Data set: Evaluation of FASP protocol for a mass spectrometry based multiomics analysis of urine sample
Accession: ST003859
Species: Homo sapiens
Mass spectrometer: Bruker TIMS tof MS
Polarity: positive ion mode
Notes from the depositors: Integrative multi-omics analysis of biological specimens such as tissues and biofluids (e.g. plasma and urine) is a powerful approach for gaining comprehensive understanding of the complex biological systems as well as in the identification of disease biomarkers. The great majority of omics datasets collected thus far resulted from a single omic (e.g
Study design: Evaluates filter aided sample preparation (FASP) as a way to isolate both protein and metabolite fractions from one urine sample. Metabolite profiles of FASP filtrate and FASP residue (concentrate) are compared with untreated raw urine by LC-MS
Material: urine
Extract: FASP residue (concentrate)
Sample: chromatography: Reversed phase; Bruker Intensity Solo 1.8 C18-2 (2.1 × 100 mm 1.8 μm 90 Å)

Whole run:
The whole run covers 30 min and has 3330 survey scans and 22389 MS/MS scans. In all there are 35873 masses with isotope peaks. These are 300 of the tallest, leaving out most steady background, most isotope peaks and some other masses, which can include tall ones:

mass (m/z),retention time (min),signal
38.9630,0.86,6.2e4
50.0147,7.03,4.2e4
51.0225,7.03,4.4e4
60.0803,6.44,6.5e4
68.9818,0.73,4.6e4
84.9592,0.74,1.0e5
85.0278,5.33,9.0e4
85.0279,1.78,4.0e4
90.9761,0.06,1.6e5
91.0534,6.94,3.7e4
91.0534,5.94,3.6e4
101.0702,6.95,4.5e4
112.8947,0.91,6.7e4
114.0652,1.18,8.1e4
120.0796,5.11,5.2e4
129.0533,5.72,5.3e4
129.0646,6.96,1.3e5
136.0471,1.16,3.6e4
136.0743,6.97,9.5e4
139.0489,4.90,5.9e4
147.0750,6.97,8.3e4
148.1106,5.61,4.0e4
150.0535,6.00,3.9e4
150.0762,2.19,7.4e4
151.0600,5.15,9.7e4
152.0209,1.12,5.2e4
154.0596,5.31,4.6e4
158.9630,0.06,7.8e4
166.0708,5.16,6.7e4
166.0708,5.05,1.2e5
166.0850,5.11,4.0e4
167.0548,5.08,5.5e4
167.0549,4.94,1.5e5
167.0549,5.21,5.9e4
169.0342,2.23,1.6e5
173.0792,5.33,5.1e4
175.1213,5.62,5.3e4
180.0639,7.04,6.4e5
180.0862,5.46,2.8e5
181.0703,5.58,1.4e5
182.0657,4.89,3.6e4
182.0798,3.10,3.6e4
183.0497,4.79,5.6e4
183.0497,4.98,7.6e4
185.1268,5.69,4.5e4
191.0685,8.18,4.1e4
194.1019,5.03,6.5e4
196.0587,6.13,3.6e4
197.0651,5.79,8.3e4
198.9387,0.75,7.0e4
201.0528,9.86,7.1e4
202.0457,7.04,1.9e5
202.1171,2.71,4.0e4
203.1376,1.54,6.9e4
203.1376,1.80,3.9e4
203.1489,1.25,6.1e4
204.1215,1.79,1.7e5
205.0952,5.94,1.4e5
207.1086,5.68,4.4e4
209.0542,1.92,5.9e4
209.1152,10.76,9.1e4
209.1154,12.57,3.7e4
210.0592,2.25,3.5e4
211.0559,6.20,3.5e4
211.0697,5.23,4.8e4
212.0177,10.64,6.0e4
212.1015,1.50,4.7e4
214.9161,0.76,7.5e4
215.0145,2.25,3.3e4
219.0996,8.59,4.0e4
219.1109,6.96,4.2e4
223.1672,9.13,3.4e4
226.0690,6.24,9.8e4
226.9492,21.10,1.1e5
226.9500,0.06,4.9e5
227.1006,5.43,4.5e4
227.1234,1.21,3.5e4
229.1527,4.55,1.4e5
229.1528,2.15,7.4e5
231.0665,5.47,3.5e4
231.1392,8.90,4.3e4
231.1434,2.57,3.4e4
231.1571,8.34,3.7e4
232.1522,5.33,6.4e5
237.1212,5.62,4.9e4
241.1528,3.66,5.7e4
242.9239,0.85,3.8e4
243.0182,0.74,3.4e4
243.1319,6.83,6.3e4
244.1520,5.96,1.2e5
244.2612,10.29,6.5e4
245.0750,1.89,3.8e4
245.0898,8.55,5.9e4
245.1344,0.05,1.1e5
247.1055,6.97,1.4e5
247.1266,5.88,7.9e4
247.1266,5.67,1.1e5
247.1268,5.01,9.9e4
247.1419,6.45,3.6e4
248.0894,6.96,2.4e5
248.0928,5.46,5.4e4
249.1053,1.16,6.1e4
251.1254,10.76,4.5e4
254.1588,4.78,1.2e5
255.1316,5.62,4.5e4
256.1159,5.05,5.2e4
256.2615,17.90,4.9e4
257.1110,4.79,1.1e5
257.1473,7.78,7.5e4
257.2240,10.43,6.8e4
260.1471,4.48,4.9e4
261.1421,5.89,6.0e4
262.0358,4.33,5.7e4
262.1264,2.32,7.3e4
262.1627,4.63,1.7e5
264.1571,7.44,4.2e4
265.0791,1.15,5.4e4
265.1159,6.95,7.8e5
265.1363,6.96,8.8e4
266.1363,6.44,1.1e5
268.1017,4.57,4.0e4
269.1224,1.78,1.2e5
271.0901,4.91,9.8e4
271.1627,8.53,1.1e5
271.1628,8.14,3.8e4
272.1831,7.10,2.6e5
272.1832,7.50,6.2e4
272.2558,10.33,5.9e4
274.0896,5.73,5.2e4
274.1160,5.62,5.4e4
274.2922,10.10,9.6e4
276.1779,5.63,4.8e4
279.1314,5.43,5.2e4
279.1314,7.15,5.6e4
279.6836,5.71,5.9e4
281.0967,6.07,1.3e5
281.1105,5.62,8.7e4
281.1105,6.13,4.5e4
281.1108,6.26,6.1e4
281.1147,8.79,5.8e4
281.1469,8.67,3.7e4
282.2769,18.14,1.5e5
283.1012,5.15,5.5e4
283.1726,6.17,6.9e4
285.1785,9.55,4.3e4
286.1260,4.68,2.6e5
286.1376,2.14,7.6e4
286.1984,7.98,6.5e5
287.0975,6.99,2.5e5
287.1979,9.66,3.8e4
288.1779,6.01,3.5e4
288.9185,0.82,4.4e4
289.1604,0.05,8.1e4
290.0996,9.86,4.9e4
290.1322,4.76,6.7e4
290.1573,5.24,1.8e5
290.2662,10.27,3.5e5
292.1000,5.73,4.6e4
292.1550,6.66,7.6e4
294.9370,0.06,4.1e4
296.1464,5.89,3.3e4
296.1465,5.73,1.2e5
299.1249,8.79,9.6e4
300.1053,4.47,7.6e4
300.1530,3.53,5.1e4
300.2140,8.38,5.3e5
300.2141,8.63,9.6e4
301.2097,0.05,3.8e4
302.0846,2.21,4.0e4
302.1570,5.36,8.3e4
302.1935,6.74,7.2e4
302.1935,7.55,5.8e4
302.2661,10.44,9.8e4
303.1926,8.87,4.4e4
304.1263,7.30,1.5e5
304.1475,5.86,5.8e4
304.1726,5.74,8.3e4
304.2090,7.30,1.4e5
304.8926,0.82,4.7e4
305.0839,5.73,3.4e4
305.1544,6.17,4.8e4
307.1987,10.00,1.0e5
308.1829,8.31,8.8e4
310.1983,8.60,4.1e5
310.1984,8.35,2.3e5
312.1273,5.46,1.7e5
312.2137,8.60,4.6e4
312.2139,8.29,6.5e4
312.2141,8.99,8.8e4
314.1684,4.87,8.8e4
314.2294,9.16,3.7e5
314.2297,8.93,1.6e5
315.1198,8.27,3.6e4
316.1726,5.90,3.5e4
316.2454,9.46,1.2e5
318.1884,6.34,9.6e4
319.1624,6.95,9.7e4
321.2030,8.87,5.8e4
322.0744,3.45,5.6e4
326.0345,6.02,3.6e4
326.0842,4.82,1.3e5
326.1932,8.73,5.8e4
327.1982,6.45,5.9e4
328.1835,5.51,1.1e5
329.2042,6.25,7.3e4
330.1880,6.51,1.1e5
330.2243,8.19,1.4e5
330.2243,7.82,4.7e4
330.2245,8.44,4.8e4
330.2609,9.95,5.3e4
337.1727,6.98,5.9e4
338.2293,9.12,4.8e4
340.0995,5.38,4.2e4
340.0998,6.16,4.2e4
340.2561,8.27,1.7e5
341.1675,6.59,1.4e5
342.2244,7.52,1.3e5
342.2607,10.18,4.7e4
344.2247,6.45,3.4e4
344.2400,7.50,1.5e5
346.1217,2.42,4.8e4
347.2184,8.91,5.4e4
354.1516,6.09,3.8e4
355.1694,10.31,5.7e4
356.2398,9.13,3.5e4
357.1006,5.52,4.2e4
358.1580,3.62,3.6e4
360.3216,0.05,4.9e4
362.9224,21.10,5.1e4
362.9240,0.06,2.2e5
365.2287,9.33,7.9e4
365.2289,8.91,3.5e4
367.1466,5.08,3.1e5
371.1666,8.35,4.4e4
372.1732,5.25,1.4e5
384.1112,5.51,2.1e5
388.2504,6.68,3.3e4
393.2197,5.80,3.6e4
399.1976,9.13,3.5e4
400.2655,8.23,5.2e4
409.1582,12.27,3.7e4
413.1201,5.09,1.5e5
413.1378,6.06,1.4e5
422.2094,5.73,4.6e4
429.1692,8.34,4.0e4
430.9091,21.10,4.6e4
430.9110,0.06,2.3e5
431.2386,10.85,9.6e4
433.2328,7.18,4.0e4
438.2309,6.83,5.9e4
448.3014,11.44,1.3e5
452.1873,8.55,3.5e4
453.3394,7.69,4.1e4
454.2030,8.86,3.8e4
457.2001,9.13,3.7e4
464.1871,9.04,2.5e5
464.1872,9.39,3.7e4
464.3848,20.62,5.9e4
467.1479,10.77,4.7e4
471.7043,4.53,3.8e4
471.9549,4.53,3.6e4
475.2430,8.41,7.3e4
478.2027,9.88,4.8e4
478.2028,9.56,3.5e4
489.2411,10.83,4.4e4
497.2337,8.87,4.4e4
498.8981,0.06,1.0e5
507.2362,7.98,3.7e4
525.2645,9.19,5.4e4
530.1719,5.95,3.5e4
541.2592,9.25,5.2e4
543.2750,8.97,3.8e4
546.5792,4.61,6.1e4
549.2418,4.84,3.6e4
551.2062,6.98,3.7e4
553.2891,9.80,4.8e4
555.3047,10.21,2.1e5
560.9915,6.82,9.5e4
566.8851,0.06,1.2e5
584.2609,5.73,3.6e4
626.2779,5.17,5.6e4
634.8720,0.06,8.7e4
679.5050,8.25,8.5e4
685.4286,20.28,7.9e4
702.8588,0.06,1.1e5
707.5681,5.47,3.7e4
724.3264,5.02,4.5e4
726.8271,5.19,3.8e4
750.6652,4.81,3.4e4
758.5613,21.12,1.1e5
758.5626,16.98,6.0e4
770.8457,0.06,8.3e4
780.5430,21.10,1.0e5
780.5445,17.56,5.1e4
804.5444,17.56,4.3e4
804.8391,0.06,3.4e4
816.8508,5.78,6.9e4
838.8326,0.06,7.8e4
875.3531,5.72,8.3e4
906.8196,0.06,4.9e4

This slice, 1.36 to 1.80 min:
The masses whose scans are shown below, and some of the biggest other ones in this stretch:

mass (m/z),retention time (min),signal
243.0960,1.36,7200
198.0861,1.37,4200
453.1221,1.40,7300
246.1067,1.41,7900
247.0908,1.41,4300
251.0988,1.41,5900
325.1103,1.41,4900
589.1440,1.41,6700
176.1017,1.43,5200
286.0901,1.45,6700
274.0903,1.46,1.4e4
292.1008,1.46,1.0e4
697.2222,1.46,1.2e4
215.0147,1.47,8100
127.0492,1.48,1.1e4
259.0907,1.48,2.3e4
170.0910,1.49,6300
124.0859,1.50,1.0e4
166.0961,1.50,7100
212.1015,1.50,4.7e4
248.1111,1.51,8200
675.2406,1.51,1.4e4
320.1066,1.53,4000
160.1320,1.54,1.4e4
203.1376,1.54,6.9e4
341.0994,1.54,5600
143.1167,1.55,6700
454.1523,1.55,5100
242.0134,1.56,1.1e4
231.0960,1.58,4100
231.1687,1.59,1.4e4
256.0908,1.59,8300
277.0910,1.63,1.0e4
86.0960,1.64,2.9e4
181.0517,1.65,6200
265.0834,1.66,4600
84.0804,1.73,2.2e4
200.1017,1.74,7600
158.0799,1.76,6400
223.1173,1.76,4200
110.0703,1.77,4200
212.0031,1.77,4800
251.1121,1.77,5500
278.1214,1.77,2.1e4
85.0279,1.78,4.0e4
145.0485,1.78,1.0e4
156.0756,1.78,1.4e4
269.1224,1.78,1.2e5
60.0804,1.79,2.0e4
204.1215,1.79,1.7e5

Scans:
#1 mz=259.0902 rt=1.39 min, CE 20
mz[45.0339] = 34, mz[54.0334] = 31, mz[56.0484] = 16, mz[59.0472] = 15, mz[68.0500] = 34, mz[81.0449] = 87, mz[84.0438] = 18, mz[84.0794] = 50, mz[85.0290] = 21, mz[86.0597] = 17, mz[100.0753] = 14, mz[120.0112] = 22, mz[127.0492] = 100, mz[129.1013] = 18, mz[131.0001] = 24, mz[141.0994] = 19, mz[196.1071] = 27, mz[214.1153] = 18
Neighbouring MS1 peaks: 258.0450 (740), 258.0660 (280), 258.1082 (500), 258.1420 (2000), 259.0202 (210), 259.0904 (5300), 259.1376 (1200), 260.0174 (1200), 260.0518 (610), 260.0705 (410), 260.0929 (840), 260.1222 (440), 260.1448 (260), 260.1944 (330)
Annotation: The ion is C10H15N2O6+. Confidence 0.90.
Chance of each structure for C10H14N2O6 [M+H]+:
- 0.24 5-Methyluridine, Cc1cn(C2OC(CO)C(O)C2O)c(=O)[nH]c1=O
- 0.18 Imidazoleacetic acid riboside, O=C(O)Cc1cn(C2OC(CO)C(O)C2O)cn1
- 0.08 3-Methyluridine, Cn1c(=O)ccn(C2OC(CO)C(O)C2O)c1=O
- 0.50 something else
Annotated peaks:
- m/z 45.0339 C2H5O+
- m/z 54.0334 C3H4N+
- m/z 56.0484 C3H6N+
- m/z 68.0500 C4H6N+
- m/z 81.0449 C4H5N2+
- m/z 84.0438 C4H6NO+
- m/z 84.0794 C5H10N+
- m/z 86.0597 C4H8NO+
- m/z 100.0753 C5H10NO+
- m/z 127.0492 C5H7N2O2+
- m/z 129.1013 C6H13N2O+

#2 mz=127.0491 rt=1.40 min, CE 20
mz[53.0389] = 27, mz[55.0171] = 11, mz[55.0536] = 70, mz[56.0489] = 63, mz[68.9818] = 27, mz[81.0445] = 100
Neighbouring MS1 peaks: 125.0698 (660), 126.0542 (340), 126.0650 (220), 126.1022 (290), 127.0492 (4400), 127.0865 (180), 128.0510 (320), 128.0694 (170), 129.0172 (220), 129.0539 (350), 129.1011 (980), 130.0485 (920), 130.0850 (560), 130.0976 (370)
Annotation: Comes out with scan 1, whose fragments include this mass, so it may be a piece broken off in the ion source. Going by this scan only: The ion is C5H7N2O2+. Confidence 0.98.
Annotated peaks:
- m/z 53.0389 C4H5+ (CH2N2O2 lost)
- m/z 55.0171 C3H3O+ (C2H4N2O lost)
- m/z 55.0536 C4H7+ (CN2O2 lost)
- m/z 56.0489 C3H6N+ (C2HNO2 lost)
- m/z 81.0445 C4H5N2+ (CH2O2 lost)

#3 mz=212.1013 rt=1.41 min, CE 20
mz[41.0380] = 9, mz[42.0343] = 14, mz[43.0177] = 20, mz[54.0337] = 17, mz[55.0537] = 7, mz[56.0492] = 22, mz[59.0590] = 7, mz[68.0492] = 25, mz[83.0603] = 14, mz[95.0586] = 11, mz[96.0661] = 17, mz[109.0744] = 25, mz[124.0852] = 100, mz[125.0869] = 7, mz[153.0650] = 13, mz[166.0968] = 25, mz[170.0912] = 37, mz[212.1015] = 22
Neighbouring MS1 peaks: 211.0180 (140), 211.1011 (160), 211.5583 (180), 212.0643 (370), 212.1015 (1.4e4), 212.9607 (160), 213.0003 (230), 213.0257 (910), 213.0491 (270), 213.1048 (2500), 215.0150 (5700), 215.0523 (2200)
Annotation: Ion C9H14N3O3+, likely [M+H]+ of C9H13N3O3; structure open. Confidence 0.97. Likely class: Carboxylic acids and derivatives.
Annotated peaks:
- m/z 41.0380 C3H5+
- m/z 42.0343 C2H4N+
- m/z 43.0177 C2H3O+
- m/z 54.0337 C3H4N+
- m/z 55.0537 C4H7+
- m/z 56.0492 C3H6N+
- m/z 59.0590 C2H7N2+
- m/z 68.0492 C4H6N+
- m/z 83.0603 C4H7N2+
- m/z 109.0744 C6H9N2+
- m/z 124.0852 C6H10N3+ (C3H4O3 lost)
- m/z 153.0650 C7H9N2O2+ (C2H5NO lost)
- m/z 166.0968 C8H12N3O+ (CH2O2 lost)
- m/z 170.0912 C7H12N3O2+ (C2H2O lost)
- m/z 212.1015 C9H14N3O3+ (precursor)

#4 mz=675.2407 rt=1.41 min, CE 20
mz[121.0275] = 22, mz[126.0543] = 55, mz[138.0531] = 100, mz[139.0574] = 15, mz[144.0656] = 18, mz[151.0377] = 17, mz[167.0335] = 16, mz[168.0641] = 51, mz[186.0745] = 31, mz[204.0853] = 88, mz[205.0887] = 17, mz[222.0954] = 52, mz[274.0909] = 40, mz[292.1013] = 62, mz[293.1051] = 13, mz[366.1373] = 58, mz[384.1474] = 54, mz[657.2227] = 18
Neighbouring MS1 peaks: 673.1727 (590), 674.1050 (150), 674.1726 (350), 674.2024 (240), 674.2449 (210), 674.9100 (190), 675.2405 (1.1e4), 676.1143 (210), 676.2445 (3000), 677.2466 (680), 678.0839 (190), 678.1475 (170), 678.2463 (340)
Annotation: [M+H]+ of C25H42N2O19: 3'-SLN, CC(=O)NC1C(O)OC(CO)C(OC2OC(CO)C(O)C(OC3(C(=O)O)CC(O)C(NC(C)=O)C(C(O)C(O)CO)O3)C2O)C1O, or an isomer much like it. Confidence 0.96.
Annotated peaks:
- m/z 121.0275 C7H5O2+
- m/z 126.0543 C6H8NO2+
- m/z 138.0531 C7H8NO2+
- m/z 151.0377 C8H7O3+
- m/z 167.0335 C8H7O4+
- m/z 168.0641 C8H10NO3+
- m/z 186.0745 C8H12NO4+
- m/z 204.0853 C8H14NO5+
- m/z 222.0954 C8H16NO6+
- m/z 274.0909 C11H16NO7+
- m/z 292.1013 C11H18NO8+
- m/z 366.1373 C14H24NO10+
- m/z 384.1474 C14H26NO11+

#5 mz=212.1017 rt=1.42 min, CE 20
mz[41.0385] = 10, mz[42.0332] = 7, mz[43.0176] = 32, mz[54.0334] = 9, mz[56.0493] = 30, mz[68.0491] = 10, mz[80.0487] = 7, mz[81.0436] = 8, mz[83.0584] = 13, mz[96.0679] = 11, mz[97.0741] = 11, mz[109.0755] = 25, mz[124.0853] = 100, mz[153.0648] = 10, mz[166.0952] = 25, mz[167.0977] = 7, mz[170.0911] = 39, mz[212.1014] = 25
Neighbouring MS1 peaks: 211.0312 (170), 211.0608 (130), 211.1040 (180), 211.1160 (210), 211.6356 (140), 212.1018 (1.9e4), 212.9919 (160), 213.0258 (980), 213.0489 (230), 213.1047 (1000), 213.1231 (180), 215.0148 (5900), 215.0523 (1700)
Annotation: Ion C9H14N3O3+, likely [M+H]+ of C9H13N3O3; structure open. Confidence 0.97.
Annotated peaks:
- m/z 41.0385 C3H5+
- m/z 42.0332 C2H4N+
- m/z 43.0176 C2H3O+
- m/z 54.0334 C3H4N+
- m/z 56.0493 C3H6N+
- m/z 68.0491 C4H6N+
- m/z 80.0487 C5H6N+
- m/z 81.0436 C4H5N2+
- m/z 109.0755 C6H9N2+
- m/z 124.0853 C6H10N3+ (C3H4O3 lost)
- m/z 153.0648 C7H9N2O2+ (C2H5NO lost)
- m/z 170.0911 C7H12N3O2+ (C2H2O lost)
- m/z 212.1014 C9H14N3O3+ (precursor)

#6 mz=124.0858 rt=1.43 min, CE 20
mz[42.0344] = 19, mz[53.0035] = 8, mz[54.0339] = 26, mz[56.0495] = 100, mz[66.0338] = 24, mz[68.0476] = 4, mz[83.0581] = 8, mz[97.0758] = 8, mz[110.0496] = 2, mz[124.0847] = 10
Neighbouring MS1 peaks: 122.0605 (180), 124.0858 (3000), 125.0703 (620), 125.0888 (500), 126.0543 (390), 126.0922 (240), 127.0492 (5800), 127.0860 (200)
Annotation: Appears at about the same time as scan 3, which has this ion among its fragments, so it may be a piece formed before the scan. From this scan alone: Ion C6H10N3+, likely [M+H]+ of C6H9N3; structure open. Confidence 0.97.
Annotated peaks:
- m/z 42.0344 C2H4N+ (C4H6N2 lost)
- m/z 54.0339 C3H4N+ (C3H6N2 lost)
- m/z 56.0495 C3H6N+ (C3H4N2 lost)
- m/z 66.0338 C4H4N+ (C2H6N2 lost)
- m/z 97.0758 C5H9N2+ (HCN lost)
- m/z 124.0847 C6H10N3+ (precursor)

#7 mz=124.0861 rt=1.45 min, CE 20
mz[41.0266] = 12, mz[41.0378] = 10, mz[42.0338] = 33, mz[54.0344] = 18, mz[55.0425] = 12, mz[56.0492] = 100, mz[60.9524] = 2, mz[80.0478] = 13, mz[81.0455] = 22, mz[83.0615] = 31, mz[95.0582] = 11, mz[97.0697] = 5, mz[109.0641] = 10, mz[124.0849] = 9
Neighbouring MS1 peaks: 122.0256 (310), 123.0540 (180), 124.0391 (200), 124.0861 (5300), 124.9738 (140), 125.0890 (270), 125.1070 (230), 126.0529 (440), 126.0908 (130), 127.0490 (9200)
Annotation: Elutes with scan 3, which has this ion among its fragments, so it may be a piece formed before the scan. Going by this scan only: The ion is C6H10N3+. This scan alone may not settle the call. Confidence 0.98.
Annotated peaks:
- m/z 41.0378 C3H5+ (C3H5N3 lost)
- m/z 42.0338 C2H4N+ (C4H6N2 lost)
- m/z 54.0344 C3H4N+ (C3H6N2 lost)
- m/z 56.0492 C3H6N+ (C3H4N2 lost)
- m/z 124.0849 C6H10N3+ (precursor)

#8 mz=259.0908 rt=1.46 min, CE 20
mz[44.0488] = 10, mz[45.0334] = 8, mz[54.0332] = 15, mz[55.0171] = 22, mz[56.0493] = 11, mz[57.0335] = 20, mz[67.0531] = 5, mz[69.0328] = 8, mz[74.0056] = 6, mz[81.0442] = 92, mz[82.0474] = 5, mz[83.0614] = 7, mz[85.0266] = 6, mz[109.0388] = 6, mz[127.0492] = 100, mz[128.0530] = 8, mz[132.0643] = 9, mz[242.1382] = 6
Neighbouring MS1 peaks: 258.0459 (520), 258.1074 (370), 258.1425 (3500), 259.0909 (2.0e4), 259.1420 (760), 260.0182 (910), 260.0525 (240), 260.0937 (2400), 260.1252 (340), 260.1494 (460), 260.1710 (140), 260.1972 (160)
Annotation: Ion C10H15N2O6+, likely [M+H]+ of C10H14N2O6; structure open. Confidence 0.88.
Chance of each structure for C10H14N2O6 [M+H]+:
- 0.12 Imidazoleacetic acid riboside, O=C(O)Cc1cn(C2OC(CO)C(O)C2O)cn1
- 0.03 O=C(O)Cc1cncn1C1OC(CO)C(O)C1O
- 0.85 something else
Annotated peaks:
- m/z 44.0488 C2H6N+
- m/z 45.0334 C2H5O+
- m/z 54.0332 C3H4N+
- m/z 55.0171 C3H3O+
- m/z 56.0493 C3H6N+
- m/z 57.0335 C3H5O+
- m/z 67.0531 C5H7+
- m/z 69.0328 C4H5O+
- m/z 81.0442 C4H5N2+
- m/z 109.0388 C5H5N2O+
- m/z 127.0492 C5H7N2O2+
- m/z 132.0643 C5H10NO3+

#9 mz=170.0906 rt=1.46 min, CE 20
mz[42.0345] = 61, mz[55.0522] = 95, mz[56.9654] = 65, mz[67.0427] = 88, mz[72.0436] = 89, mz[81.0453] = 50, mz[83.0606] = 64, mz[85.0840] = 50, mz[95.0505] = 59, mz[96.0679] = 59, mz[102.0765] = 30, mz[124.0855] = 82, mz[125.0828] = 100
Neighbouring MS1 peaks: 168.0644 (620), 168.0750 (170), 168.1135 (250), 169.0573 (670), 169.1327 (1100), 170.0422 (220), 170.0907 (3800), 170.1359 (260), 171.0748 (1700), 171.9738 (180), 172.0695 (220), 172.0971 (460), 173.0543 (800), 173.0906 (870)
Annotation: Appears at about the same time as scan 3, whose fragments include this mass, so it may be a piece formed before the scan. From this scan alone: Ion C7H12N3O2+, likely [M+H]+ of C7H11N3O2; structure open.

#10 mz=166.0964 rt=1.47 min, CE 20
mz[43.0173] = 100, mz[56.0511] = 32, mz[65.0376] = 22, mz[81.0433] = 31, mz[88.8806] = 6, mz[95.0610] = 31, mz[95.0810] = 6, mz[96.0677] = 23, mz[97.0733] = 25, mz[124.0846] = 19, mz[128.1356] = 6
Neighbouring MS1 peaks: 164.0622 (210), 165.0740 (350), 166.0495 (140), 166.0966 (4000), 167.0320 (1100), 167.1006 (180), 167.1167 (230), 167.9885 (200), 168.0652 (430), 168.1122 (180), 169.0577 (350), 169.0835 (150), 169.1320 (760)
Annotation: Appears at about the same time as scan 3, which has this ion among its fragments, so it may be a piece broken off in the ion source. Without that clue: The ion is C8H12N3O+. Possibly formed in the source. Confidence 0.94.
Annotated peaks:
- m/z 43.0173 C2H3O+
- m/z 65.0376 C5H5+
- m/z 81.0433 C4H5N2+ (C4H7NO lost)

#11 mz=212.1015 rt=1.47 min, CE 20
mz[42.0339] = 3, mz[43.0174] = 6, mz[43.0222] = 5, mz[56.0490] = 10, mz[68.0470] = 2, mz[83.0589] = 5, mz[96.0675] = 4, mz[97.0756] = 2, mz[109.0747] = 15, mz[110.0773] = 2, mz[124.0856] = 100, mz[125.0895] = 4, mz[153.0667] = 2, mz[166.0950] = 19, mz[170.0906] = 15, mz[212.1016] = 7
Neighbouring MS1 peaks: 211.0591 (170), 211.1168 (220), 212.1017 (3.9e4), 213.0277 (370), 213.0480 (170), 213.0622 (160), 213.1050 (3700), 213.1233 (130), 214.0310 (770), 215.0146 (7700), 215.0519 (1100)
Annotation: The ion is C9H14N3O3+. Confidence 1.00. Likely class: Carboxylic acids and derivatives.
Annotated peaks:
- m/z 43.0174 C2H3O+
- m/z 56.0490 C3H6N+
- m/z 83.0589 C4H7N2+
- m/z 109.0747 C6H9N2+
- m/z 124.0856 C6H10N3+ (C3H4O3 lost)
- m/z 170.0906 C7H12N3O2+ (C2H2O lost)
- m/z 212.1016 C9H14N3O3+ (precursor)

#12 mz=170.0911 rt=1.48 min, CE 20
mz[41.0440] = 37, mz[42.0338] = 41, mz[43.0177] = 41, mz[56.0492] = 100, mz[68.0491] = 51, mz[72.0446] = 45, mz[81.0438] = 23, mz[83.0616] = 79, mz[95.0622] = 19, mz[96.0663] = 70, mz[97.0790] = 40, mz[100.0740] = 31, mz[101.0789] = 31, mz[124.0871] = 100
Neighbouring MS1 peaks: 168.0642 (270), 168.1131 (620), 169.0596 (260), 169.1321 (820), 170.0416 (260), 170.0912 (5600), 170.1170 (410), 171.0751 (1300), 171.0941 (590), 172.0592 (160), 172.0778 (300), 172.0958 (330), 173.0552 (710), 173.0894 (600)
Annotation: Elutes with scan 3, which has this ion among its fragments, so it may be a piece formed before the scan. Going by this scan only: Ion C7H12N3O2+, likely [M+H]+ of C7H11N3O2; structure open.

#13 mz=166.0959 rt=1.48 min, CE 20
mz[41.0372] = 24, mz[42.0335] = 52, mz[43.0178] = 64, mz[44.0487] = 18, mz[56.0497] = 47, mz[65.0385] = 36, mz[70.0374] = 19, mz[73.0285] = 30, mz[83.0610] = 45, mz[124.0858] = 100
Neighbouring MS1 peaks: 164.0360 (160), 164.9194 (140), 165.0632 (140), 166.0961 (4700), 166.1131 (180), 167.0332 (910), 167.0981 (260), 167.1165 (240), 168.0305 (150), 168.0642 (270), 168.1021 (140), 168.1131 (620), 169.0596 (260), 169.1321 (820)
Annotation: Appears at about the same time as scan 3, whose fragments include this mass, so it may be a piece formed before the scan. Going by this scan only: Tentative composition C8H12N3O+. This scan alone may not settle the call. Confidence 0.84.
Annotated peaks:
- m/z 42.0335 C2H4N+
- m/z 43.0178 C2H3O+
- m/z 44.0487 C2H6N+
- m/z 56.0497 C3H6N+
- m/z 65.0385 C5H5+
- m/z 124.0858 C6H10N3+ (C2H2O lost)

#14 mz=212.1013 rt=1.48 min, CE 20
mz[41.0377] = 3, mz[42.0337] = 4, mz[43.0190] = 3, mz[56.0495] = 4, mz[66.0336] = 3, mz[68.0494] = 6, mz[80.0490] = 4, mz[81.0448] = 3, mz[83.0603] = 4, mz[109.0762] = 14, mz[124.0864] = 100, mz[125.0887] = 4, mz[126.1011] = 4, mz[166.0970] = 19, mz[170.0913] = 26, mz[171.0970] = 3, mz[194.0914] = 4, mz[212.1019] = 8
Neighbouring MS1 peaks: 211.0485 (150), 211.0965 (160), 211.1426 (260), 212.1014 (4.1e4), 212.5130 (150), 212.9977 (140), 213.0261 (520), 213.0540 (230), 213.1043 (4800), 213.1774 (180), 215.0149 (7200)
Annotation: The ion is C9H14N3O3+. Confidence 1.00.
Annotated peaks:
- m/z 42.0337 C2H4N+
- m/z 56.0495 C3H6N+
- m/z 68.0494 C4H6N+
- m/z 83.0603 C4H7N2+
- m/z 109.0762 C6H9N2+
- m/z 124.0864 C6H10N3+ (C3H4O3 lost)
- m/z 126.1011 C6H12N3+ (C3H2O3 lost)
- m/z 166.0970 C8H12N3O+ (CH2O2 lost)
- m/z 170.0913 C7H12N3O2+ (C2H2O lost)
- m/z 194.0914 C9H12N3O2+ (H2O lost)
- m/z 212.1019 C9H14N3O3+ (precursor)

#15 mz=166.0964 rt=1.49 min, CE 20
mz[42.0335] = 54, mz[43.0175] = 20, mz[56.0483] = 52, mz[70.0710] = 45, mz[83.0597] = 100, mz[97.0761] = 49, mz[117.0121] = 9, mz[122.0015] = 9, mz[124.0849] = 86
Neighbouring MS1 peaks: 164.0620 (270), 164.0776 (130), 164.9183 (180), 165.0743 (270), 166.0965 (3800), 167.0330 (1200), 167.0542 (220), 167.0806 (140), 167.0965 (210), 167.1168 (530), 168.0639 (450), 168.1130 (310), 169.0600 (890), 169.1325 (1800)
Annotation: Comes out with scan 3, whose fragments include this mass, so it may be a piece broken off in the ion source. Without that clue: Tentative composition C8H12N3O+. This scan alone may not settle the call. Confidence 0.83.
Annotated peaks:
- m/z 42.0335 C2H4N+
- m/z 43.0175 C2H3O+
- m/z 56.0483 C3H6N+
- m/z 83.0597 C4H7N2+ (C4H5NO lost)
- m/z 97.0761 C5H9N2+ (C3H3NO lost)

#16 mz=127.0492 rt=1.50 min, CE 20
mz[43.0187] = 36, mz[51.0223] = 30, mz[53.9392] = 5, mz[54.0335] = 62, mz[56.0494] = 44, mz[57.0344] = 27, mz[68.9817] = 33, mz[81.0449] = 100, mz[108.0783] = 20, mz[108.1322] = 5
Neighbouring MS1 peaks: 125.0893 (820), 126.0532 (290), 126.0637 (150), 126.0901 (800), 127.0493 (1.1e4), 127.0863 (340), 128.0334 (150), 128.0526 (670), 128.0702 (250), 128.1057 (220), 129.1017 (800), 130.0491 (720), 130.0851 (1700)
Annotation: Comes out with scan 8, whose fragments include this mass, so it may be a piece broken off in the ion source. Going by this scan only: Ion C5H7N2O2+, likely [M+H]+ of C5H6N2O2; structure open. Confidence 0.85.
Annotated peaks:
- m/z 51.0223 C4H3+ (CH4N2O2 lost)
- m/z 54.0335 C3H4N+ (C2H3NO2 lost)
- m/z 56.0494 C3H6N+ (C2HNO2 lost)
- m/z 81.0449 C4H5N2+ (CH2O2 lost)

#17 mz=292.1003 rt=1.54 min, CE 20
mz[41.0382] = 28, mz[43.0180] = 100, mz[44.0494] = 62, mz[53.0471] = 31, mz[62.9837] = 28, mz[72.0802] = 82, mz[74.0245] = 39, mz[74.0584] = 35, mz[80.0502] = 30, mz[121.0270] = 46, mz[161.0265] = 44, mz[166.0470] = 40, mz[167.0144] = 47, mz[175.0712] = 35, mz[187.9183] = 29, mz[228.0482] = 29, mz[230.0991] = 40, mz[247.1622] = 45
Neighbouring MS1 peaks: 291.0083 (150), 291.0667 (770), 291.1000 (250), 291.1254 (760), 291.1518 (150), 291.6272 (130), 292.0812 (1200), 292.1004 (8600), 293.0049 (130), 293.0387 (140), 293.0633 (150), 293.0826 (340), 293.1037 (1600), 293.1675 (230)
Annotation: Appears at about the same time as scan 4, whose fragments include this mass, so it may be a piece formed before the scan. Without that clue: Tentative composition C11H18NO8+. This ion alone may not settle the call.

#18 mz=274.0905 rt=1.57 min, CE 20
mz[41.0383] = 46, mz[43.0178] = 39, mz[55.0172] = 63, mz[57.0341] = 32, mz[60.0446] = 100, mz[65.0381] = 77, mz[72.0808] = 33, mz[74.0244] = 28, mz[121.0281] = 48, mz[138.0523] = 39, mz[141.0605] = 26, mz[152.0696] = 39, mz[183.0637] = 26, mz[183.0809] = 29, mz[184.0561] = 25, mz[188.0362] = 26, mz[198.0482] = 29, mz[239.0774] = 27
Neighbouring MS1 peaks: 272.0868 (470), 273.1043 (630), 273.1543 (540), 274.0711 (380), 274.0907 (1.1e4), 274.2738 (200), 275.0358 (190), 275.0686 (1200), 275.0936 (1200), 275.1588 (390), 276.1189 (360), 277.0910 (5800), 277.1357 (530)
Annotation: Comes out with scan 4, which has this ion among its fragments, so it may be a piece formed before the scan. Going by this scan only: Tentative composition C11H16NO7+. This scan alone may not settle the call. Confidence 0.65.
Chance of each structure for C11H17NO8 [M+H-H2O]+:
- 0.31 5-N-Acetyl-2-deoxy-2,3-didehydro-neuraminic acid, CC(=O)NC1C(O)C=C(C(=O)O)OC1C(O)C(O)CO
- 0.69 something else
Annotated peaks:
- m/z 41.0383 C3H5+
- m/z 43.0178 C2H3O+
- m/z 55.0172 C3H3O+
- m/z 60.0446 C2H6NO+
- m/z 65.0381 C5H5+
- m/z 72.0808 C4H10N+
- m/z 121.0281 C7H5O2+
- m/z 152.0696 C8H10NO2+
- m/z 183.0637 C9H11O4+ (C2H5NO3 lost)
- m/z 239.0774 C11H13NO5+•

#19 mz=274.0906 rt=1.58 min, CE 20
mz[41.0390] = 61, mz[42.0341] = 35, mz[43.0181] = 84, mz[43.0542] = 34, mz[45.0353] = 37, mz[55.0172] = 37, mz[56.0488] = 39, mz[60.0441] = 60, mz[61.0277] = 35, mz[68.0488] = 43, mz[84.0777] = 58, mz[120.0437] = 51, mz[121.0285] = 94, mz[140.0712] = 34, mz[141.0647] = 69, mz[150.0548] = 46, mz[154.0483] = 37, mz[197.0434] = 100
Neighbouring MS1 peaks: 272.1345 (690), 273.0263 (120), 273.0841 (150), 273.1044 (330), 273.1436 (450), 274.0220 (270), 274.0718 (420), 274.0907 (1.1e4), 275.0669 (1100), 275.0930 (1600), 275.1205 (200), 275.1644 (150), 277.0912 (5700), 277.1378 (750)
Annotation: Comes out with scan 4, which has this ion among its fragments, so it may be a piece formed before the scan. Going by this scan only: Tentative composition C11H16NO7+. This scan alone may not settle the call. Confidence 0.71.
Chance of each structure for C11H17NO8 [M+H-H2O]+:
- 0.31 5-N-Acetyl-2-deoxy-2,3-didehydro-neuraminic acid, CC(=O)NC1C(O)C=C(C(=O)O)OC1C(O)C(O)CO
- 0.69 something else
Annotated peaks:
- m/z 41.0390 C3H5+
- m/z 42.0341 C2H4N+
- m/z 43.0181 C2H3O+
- m/z 43.0542 C3H7+
- m/z 55.0172 C3H3O+
- m/z 56.0488 C3H6N+
- m/z 60.0441 C2H6NO+
- m/z 61.0277 C2H5O2+
- m/z 68.0488 C4H6N+
- m/z 120.0437 C7H6NO+
- m/z 121.0285 C7H5O2+
- m/z 150.0548 C8H8NO2+
- m/z 154.0483 C7H8NO3+
- m/z 197.0434 C9H9O5+ (C2H7NO2 lost)

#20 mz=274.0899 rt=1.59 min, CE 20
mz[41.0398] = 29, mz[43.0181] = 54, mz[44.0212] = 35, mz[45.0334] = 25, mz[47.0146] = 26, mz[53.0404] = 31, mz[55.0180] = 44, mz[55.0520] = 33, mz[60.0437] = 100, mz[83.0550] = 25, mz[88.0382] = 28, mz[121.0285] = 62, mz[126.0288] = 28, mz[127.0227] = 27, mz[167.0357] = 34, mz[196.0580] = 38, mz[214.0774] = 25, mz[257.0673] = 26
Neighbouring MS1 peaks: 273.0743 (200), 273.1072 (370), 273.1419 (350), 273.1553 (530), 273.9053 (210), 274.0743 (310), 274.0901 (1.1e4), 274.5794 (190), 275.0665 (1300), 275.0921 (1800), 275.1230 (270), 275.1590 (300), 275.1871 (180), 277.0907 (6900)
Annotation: Elutes with scan 4, which has this ion among its fragments, so it may be a piece broken off in the ion source. Going by this scan only: Tentative composition C11H16NO7+. Confidence 0.73. Likely class: Carboxylic acids and derivatives.
Annotated peaks:
- m/z 43.0181 C2H3O+
- m/z 45.0334 C2H5O+
- m/z 55.0180 C3H3O+
- m/z 60.0437 C2H6NO+
- m/z 88.0382 C3H6NO2+
- m/z 121.0285 C7H5O2+
- m/z 196.0580 C9H10NO4+ (C2H6O3 lost)

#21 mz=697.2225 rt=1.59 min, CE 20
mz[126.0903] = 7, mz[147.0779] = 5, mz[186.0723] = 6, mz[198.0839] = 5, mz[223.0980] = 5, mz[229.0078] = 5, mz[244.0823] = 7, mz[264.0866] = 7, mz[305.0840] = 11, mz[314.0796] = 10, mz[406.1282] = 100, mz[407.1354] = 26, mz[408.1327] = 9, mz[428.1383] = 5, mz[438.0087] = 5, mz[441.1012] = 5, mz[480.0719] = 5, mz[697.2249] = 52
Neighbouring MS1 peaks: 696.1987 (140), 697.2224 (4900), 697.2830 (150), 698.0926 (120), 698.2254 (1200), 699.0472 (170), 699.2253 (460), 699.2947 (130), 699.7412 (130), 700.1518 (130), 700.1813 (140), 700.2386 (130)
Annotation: Appears at about the same time as scan 4, and together they fit one molecule, C25H42N2O19, as [M+H]+ there and [M+Na]+ here. So this ion is probably C25H42N2NaO19+.
Chance of each structure for C25H42N2O19 [M+Na]+:
- 0.13 CC(=O)NC(C=O)C(OC1OC(CO)C(O)C(OC2(C(=O)O)CC(O)C(NC(C)=O)C(C(O)C(O)CO)O2)C1O)C(O)C(O)CO
- 0.07 CC(=O)NC(C=O)C(O)C(OC1OC(COC2(C(=O)O)CC(O)C(NC(C)=O)C(C(O)C(O)CO)O2)C(O)C(O)C1O)C(O)CO
- 0.05 3'-SLN, CC(=O)NC1C(O)OC(CO)C(OC2OC(CO)C(O)C(OC3(C(=O)O)CC(O)C(NC(C)=O)C(C(O)C(O)CO)O3)C2O)C1O
- 0.75 something else
Annotated peaks:
- m/z 126.0903 C7H12NO+
- m/z 147.0779 C8H12NaO+
- m/z 186.0723 C6H13NNaO4+
- m/z 229.0078 C7H5N2O7+
- m/z 305.0840 C12H17O9+
- m/z 314.0796 C20H12NO3+
- m/z 406.1282 C14H25NNaO11+
- m/z 407.1354 C13H27O14+
- m/z 438.0087 C11H13NNaO16+
- m/z 697.2249 C25H42N2NaO19+ (precursor)

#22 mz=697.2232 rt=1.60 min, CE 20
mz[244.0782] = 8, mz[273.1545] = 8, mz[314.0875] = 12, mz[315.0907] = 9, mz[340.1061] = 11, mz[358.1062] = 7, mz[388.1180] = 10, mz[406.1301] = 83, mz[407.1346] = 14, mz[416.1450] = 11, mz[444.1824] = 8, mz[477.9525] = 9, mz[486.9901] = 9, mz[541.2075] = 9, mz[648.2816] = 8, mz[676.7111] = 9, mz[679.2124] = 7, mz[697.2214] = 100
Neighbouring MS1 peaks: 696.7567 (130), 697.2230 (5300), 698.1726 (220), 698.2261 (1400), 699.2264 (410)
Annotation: Appears at about the same time as scan 4, and together they fit one molecule, C25H42N2O19, as [M+H]+ there and [M+Na]+ here. The ion is then C25H42N2NaO19+.
Chance of each structure for C25H42N2O19 [M+Na]+:
- 0.06 CC(=O)NC(C=O)C(O)C(OC1OC(COC2(C(=O)O)CC(O)C(NC(C)=O)C(C(O)C(O)CO)O2)C(O)C(O)C1O)C(O)CO
- 0.04 3'-SLN, CC(=O)NC1C(O)OC(CO)C(OC2OC(CO)C(O)C(OC3(C(=O)O)CC(O)C(NC(C)=O)C(C(O)C(O)CO)O3)C2O)C1O
- 0.04 Adgggg, CC(=O)NC1C(O)CC(OC2C(O)C(CO)OC(OC3C(O)C(CO)OC(O)C3NC(C)=O)C2O)(C(=O)O)OC1C(O)C(O)CO
- 0.03 6'-SLN, CC(=O)NC1C(O)OC(CO)C(OC2OC(COC3(C(=O)O)CC(O)C(NC(C)=O)C(C(O)C(O)CO)O3)C(O)C(O)C2O)C1O
- 0.03 3-Sialyl-N-acetyllactosamine, CC(=O)NC1OC(CO)C(OC2OC(CO)C(O)C(OC3(C(=O)O)CC(O)C(NC(C)=O)C(C(O)C(O)CO)O3)C2O)C(O)C1O
- 0.80 something else
Annotated peaks:
- m/z 244.0782 C8H15NNaO6+
- m/z 273.1545 C14H22N2NaO2+
- m/z 314.0875 C16H14N2O5+•
- m/z 315.0907 C10H19O11+
- m/z 388.1180 C14H23NNaO10+
- m/z 444.1824 C20H30NO10+
- m/z 486.9901 C10H12N2NaO19+
- m/z 679.2124 C25H40N2NaO18+ (H2O lost)
- m/z 697.2214 C25H42N2NaO19+ (precursor)

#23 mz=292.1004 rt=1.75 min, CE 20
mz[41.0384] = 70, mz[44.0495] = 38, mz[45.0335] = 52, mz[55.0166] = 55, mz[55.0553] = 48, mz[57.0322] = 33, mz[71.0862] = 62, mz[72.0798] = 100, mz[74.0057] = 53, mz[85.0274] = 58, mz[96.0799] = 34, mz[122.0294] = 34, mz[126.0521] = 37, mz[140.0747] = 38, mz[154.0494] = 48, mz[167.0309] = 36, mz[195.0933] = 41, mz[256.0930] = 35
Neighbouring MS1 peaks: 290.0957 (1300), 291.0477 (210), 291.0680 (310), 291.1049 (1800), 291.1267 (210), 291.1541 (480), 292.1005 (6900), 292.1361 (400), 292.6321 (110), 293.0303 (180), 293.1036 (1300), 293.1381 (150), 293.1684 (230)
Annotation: This mass peaks at the same time as that of scan 4, whose fragments include this mass, so it may be a piece broken off in the ion source. From this scan alone: By mass alone: 96.0799 C6H10N+, 85.0274 C4H5O2+, 72.0798 C4H10N+, 45.0335 C2H5O+, 44.0495 C2H6N+, 41.0384 C3H5+.

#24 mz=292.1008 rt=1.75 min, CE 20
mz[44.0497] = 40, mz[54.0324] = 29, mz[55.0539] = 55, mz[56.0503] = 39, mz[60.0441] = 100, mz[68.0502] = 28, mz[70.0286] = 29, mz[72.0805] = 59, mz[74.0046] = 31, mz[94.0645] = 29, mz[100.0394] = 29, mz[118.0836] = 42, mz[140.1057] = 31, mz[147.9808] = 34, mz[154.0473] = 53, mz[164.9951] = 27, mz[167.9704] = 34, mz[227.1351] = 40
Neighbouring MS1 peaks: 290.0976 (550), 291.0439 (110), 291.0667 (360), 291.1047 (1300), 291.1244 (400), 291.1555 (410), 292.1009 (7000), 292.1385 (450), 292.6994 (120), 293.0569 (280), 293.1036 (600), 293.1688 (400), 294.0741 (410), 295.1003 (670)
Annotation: This mass peaks at the same time as that of scan 4, which has this ion among its fragments, so it may be a piece formed before the scan. Going by this scan only: Candidate ion formulas, none certain: C11H18NO8+, score 0.52. If C11H18NO8+: fragments: 140.1057 C8H14NO+, 100.0394 C4H6NO2+, 94.0645 C6H8N+, 72.0805 C4H10N+, 70.0286 C3H4NO+, 60.0441 C2H6NO+, 55.0539 C4H7+, 54.0324 C3H4N+, 44.0497 C2H6N+.

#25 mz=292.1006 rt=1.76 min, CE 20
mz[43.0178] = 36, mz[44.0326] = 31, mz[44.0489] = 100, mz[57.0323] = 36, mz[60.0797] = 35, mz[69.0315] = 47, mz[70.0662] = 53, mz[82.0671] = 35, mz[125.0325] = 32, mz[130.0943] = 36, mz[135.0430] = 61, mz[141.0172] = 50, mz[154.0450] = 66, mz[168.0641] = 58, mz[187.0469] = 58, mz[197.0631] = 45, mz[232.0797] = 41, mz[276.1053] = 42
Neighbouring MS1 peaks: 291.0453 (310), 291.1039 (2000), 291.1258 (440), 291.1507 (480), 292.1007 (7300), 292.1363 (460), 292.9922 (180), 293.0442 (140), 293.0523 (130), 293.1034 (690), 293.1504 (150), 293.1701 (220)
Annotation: This mass peaks at the same time as that of scan 4, which has this ion among its fragments, so it may be a piece formed before the scan. From this scan alone: Mass differences fit C2H4O2 to 232.0797. By mass alone: 168.0641 C8H10NO3+, 141.0172 C6H5O4+, 44.0489 C2H6N+, 43.0178 C2H3O+.

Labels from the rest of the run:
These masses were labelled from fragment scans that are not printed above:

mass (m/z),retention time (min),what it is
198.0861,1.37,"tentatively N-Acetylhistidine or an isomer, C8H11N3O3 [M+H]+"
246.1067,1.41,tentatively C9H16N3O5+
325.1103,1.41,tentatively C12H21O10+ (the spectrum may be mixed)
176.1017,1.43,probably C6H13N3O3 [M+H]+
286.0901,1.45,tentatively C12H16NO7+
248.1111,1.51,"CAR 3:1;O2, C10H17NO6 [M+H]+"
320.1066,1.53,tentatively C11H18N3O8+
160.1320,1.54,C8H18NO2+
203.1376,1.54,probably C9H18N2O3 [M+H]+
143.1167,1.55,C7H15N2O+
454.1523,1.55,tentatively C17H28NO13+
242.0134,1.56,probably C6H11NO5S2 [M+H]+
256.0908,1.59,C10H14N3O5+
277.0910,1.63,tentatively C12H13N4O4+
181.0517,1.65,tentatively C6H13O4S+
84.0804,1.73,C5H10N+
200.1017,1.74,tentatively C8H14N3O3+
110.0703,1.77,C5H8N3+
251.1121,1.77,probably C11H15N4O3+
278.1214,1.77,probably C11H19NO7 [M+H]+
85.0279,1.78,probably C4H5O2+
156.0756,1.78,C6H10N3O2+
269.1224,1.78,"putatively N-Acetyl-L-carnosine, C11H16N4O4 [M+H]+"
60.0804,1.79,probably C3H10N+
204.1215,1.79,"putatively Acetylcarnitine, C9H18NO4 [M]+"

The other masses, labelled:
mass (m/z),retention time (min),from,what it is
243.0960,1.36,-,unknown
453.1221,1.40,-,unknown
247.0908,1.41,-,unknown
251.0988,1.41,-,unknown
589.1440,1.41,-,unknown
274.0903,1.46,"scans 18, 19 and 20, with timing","C11H16NO7+, probably an in-source fragment of the molecule that gives 675.2406 (3'-SLN or an isomer)"
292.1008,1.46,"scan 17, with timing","C11H18NO8+, probably an in-source fragment of the molecule that gives 675.2406 (3'-SLN or an isomer)"
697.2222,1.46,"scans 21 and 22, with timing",probably [M+Na]+ of the molecule that gives 675.2406 (3'-SLN or an isomer)
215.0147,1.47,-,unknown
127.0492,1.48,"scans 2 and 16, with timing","C5H7N2O2+, probably an in-source fragment of the molecule that gives 259.0907 (C10H14N2O6)"
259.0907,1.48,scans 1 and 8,probably C10H14N2O6 [M+H]+
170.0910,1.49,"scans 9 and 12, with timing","C7H12N3O2+, probably an in-source fragment of the molecule that gives 212.1015 (C9H13N3O3)"
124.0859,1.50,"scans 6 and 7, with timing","C6H10N3+, probably an in-source fragment of the molecule that gives 212.1015 (C9H13N3O3)"
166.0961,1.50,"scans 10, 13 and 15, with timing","C8H12N3O+, probably an in-source fragment of the molecule that gives 212.1015 (C9H13N3O3)"
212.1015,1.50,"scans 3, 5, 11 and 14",probably C9H13N3O3 [M+H]+
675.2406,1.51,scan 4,"3'-SLN or an isomer, C25H42N2O19 [M+H]+"
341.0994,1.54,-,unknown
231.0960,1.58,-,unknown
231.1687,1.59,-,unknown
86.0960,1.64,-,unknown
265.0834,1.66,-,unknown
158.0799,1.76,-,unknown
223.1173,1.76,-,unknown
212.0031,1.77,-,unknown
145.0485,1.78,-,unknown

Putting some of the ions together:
- At 1.48 min, 2 masses probably come from one molecule, C10H14N2O6: 259.0907 [M+H]+ and 127.0492 fragment.
- At 1.50 min, 4 masses probably come from one molecule, C9H13N3O3: 212.1015 [M+H]+, 124.0859 fragment, 166.0961 fragment and 170.0910 fragment.
- At 1.51 min, 4 masses probably come from one molecule, 3'-SLN or an isomer (C25H42N2O19): 675.2406 [M+H]+, 697.2222 [M+Na]+, 274.0903 fragment and 292.1008 fragment.